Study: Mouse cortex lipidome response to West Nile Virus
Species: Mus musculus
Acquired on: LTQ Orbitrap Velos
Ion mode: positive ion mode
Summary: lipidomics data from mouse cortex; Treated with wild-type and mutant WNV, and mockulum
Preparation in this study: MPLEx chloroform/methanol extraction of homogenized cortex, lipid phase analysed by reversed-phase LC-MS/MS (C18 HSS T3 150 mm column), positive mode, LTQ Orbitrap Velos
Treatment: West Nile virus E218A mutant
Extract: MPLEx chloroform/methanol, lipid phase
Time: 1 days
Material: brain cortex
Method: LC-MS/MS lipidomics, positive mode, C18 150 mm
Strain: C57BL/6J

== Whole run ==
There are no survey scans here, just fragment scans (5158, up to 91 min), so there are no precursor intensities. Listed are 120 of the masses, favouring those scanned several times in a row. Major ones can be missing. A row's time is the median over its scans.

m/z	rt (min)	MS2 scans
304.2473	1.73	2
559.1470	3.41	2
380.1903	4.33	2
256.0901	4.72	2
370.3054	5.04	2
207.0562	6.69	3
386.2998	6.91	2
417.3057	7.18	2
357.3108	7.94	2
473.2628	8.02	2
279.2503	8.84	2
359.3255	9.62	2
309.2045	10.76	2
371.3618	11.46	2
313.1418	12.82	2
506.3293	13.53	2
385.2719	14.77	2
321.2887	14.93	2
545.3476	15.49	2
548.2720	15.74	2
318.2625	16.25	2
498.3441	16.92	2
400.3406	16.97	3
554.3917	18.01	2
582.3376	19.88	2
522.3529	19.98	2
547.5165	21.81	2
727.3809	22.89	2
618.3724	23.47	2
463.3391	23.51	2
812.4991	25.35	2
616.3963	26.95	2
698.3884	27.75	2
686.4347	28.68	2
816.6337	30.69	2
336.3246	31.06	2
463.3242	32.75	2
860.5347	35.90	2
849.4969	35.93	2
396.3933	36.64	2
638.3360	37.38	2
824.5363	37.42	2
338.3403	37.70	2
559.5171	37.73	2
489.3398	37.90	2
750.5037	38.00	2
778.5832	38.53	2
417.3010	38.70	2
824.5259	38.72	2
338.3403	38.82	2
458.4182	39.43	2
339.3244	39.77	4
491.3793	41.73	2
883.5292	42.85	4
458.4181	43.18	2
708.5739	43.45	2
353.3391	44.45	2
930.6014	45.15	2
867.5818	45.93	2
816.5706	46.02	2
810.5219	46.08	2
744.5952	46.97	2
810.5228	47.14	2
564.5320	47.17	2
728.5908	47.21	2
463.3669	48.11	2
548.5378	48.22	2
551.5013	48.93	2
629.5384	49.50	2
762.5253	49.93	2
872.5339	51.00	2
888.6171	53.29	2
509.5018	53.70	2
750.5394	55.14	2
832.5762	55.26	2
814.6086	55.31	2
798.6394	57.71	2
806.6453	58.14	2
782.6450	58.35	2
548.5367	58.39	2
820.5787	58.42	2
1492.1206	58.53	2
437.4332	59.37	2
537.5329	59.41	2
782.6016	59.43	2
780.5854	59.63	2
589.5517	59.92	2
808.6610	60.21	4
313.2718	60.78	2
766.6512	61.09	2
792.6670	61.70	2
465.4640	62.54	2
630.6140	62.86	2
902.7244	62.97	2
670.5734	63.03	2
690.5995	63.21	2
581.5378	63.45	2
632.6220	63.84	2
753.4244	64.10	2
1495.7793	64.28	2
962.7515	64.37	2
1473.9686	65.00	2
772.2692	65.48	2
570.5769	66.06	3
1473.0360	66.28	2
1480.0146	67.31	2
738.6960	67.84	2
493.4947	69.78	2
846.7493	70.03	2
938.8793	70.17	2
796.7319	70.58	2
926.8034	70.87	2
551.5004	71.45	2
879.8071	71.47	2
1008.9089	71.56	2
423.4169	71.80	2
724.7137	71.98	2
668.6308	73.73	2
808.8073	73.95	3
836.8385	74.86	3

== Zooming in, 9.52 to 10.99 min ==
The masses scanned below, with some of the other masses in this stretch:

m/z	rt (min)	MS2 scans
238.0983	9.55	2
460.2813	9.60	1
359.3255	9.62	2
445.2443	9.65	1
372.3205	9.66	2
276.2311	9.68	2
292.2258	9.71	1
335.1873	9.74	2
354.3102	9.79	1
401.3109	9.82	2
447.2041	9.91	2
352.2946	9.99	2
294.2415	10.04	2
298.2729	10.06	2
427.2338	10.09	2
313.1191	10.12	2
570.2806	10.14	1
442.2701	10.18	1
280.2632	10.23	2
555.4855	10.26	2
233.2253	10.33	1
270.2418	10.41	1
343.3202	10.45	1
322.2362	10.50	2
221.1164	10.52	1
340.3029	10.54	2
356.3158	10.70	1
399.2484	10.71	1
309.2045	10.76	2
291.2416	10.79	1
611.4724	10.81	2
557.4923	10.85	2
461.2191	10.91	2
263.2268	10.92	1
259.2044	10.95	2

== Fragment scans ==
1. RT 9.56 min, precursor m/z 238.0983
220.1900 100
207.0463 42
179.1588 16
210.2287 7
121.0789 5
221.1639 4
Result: The ion is C13H17ClNO+. This scan alone may not settle the call. Some main peaks are unassigned, so the spectrum may be mixed.

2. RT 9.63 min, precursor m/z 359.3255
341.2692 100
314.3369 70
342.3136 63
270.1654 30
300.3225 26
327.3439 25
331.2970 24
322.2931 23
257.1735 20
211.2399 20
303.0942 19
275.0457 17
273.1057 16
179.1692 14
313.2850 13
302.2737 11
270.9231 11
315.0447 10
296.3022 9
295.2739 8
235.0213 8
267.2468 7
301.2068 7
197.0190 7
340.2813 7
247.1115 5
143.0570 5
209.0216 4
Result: Tentative composition C20H43N2O3+. This scan alone may not settle the call. Some main peaks are unassigned, so the spectrum may be mixed.

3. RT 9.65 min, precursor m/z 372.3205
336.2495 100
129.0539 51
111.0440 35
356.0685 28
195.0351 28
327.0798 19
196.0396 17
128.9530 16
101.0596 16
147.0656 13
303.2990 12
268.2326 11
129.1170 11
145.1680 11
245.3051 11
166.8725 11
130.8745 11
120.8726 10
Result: By mass alone: 111.0440 C6H7O2+, 101.0596 C5H9O2+.

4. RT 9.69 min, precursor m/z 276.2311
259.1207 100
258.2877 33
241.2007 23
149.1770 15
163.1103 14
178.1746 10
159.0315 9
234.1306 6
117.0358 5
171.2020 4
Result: The ion is C18H30NO+. This scan alone may not settle the call. Some main peaks are unassigned, so the spectrum may be mixed.

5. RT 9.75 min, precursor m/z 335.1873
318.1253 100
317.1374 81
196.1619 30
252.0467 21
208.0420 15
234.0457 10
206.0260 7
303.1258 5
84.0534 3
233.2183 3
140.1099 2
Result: The ion is C19H28ClN2O+. This scan alone may not settle the call. Some main peaks are unassigned, so the spectrum may be mixed.

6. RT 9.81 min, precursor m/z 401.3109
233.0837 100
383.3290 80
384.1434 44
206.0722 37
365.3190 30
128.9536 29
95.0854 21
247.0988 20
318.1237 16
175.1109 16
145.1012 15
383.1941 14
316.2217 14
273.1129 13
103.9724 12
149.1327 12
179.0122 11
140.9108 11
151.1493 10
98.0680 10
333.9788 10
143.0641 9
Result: By mass alone: 149.1327 C11H17+, 145.1012 C11H13+, 95.0854 C7H11+.

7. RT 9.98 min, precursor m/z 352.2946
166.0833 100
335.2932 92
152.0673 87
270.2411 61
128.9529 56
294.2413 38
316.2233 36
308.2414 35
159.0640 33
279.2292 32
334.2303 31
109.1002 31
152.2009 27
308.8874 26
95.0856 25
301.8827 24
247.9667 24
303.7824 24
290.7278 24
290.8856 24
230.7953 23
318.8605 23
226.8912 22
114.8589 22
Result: By mass alone: 109.1002 C8H13+, 95.0856 C7H11+.

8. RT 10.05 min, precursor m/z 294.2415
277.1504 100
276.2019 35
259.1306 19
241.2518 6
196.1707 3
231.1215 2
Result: The ion is C18H32NO2+. This scan alone may not settle the call. Some main peaks are unassigned, so the spectrum may be mixed.

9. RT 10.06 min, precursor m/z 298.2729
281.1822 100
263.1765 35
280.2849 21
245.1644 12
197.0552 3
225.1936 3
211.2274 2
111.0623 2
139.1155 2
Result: Tentative composition C18H36NO2+. This scan alone may not settle the call. Some main peaks are unassigned, so the spectrum may be mixed.

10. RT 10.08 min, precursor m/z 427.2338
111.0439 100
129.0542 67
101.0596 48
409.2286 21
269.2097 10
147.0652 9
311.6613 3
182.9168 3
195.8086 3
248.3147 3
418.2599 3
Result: By mass alone: 111.0439 C6H7O2+, 101.0596 C5H9O2+. Formula candidates: C19H41O6P2+ 0.15.

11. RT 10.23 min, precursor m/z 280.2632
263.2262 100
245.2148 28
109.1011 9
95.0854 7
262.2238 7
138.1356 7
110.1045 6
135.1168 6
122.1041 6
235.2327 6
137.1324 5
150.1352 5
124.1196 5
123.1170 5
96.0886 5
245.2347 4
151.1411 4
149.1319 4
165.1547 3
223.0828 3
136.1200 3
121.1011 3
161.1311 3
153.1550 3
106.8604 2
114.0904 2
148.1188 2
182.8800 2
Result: By mass alone: 137.1324 C10H17+, 135.1168 C10H15+, 109.1011 C8H13+, 95.0854 C7H11+.

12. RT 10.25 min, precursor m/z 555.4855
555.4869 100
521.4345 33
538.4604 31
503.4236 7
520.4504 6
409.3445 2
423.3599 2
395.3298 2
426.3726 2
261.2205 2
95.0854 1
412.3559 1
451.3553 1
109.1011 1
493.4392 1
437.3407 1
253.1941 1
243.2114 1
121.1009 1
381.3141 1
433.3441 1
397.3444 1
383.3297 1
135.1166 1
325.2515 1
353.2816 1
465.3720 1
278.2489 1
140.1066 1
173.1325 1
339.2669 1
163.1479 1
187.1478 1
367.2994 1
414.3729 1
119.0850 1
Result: Tentative composition C36H63N2O2+. This scan alone may not settle the call.

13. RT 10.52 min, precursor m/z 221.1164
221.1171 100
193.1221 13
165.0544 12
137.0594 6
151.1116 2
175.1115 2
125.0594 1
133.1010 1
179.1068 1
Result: The ion is C13H17O3+. Confidence 1.00.
Fragment ions:
  m/z 125.0594 C7H9O2+ (C6H8O lost)
  m/z 133.1010 C10H13+ (C3H4O3 lost)
  m/z 137.0594 C8H9O2+ (C5H8O lost)
  m/z 151.1116 C10H15O+ (C3H2O2 lost)
  m/z 165.0544 C9H9O3+ (C4H8 lost)
  m/z 175.1115 C12H15O+ (CH2O2 lost)
  m/z 179.1068 C11H15O2+ (C2H2O lost)
  m/z 193.1221 C12H17O2+ (CO lost)
  m/z 221.1171 C13H17O3+ precursor

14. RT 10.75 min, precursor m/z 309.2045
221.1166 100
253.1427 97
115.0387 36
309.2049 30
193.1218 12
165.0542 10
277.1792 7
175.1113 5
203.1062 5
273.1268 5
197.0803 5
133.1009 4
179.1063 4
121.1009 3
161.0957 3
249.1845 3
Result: The ion is C18H29O4+. Confidence 0.99.
Fragment ions:
  m/z 115.0387 C5H7O3+ (C13H22O lost)
  m/z 133.1009 C10H13+ (C8H16O4 lost)
  m/z 165.0542 C9H9O3+ (C9H20O lost)
  m/z 175.1113 C12H15O+ (C6H14O3 lost)
  m/z 193.1218 C12H17O2+ (C6H12O2 lost)
  m/z 197.0803 C10H13O4+ (C8H16 lost)
  m/z 221.1166 C13H17O3+ (C5H12O lost)
  m/z 253.1427 C14H21O4+ (C4H8 lost)
  m/z 277.1792 C17H25O3+ (CH4O lost)
  m/z 309.2049 C18H29O4+ precursor

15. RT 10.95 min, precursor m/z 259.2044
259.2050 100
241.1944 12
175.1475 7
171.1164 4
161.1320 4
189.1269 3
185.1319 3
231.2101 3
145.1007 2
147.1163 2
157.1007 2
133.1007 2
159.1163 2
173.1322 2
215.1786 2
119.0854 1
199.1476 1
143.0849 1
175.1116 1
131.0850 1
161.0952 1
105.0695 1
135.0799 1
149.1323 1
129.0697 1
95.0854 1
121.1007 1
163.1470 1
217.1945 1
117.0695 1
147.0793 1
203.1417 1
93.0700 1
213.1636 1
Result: The ion is C18H27O+. Confidence 1.00. Likely class: Fatty Acyls.
Fragment ions:
  m/z 93.0700 C7H9+ (C11H18O lost)
  m/z 95.0854 C7H11+ (C11H16O lost)
  m/z 105.0695 C8H9+ (C10H18O lost)
  m/z 117.0695 C9H9+ (C9H18O lost)
  m/z 119.0854 C9H11+ (C9H16O lost)
  m/z 121.1007 C9H13+ (C9H14O lost)
  m/z 129.0697 C10H9+ (C8H18O lost)
  m/z 131.0850 C10H11+ (C8H16O lost)
  m/z 133.1007 C10H13+ (C8H14O lost)
  m/z 135.0799 C9H11O+ (C9H16 lost)
  m/z 143.0849 C11H11+ (C7H16O lost)
  m/z 145.1007 C11H13+ (C7H14O lost)
  m/z 147.0793 C10H11O+ (C8H16 lost)
  m/z 147.1163 C11H15+ (C7H12O lost)
  m/z 149.1323 C11H17+ (C7H10O lost)
  m/z 157.1007 C12H13+ (C6H14O lost)
  m/z 159.1163 C12H15+ (C6H12O lost)
  m/z 161.0952 C11H13O+ (C7H14 lost)
  m/z 161.1320 C12H17+ (C6H10O lost)
  m/z 163.1470 C12H19+ (C6H8O lost)
  m/z 171.1164 C13H15+ (C5H12O lost)
  m/z 173.1322 C13H17+ (C5H10O lost)
  m/z 175.1116 C12H15O+ (C6H12 lost)
  m/z 175.1475 C13H19+ (C5H8O lost)
  m/z 185.1319 C14H17+ (C4H10O lost)
  m/z 189.1269 C13H17O+ (C5H10 lost)
  m/z 199.1476 C15H19+ (C3H8O lost)
  m/z 203.1417 C14H19O+ (C4H8 lost)
  m/z 213.1636 C16H21+ (C2H6O lost)
  m/z 215.1786 C16H23+ (C2H4O lost)
  m/z 217.1945 C16H25+ (C2H2O lost)
  m/z 231.2101 C17H27+ (CO lost)
  m/z 241.1944 C18H25+ (H2O lost)
  m/z 259.2050 C18H27O+ precursor

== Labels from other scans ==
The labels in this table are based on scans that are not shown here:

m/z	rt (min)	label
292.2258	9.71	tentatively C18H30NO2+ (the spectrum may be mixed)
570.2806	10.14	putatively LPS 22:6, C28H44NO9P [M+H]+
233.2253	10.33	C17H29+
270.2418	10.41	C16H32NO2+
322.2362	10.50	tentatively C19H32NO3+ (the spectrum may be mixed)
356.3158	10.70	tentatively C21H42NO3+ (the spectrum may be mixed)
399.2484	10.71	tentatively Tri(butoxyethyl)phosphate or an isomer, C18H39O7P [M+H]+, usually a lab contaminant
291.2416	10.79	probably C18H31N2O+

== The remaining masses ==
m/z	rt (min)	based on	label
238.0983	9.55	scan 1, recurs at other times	probably C13H17ClNO+ (the spectrum may be mixed) (perhaps background, or a peak's tail)
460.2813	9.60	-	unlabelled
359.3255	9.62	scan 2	tentatively C20H43N2O3+ (the spectrum may be mixed)
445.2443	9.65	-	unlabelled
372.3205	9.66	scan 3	unlabelled
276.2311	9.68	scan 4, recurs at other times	probably C18H30NO+ (the spectrum may be mixed) (perhaps background, or a peak's tail)
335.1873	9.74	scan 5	probably C19H28ClN2O+ (the spectrum may be mixed)
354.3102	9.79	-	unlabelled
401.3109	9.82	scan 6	unlabelled
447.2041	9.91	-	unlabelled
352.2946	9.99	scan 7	unlabelled
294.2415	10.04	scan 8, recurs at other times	probably C18H32NO2+ (the spectrum may be mixed) (perhaps background, or a peak's tail)
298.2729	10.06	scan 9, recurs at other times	tentatively C18H36NO2+ (the spectrum may be mixed) (perhaps background, or a peak's tail)
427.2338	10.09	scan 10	unlabelled
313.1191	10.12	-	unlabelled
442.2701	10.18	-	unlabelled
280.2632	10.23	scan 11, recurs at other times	unlabelled (perhaps background, or a peak's tail)
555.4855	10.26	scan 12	tentatively C36H63N2O2+
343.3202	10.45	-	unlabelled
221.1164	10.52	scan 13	C13H17O3+
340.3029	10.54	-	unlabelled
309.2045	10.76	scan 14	C18H29O4+
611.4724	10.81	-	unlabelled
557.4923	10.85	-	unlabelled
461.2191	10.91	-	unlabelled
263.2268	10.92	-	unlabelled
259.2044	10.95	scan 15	C18H27O+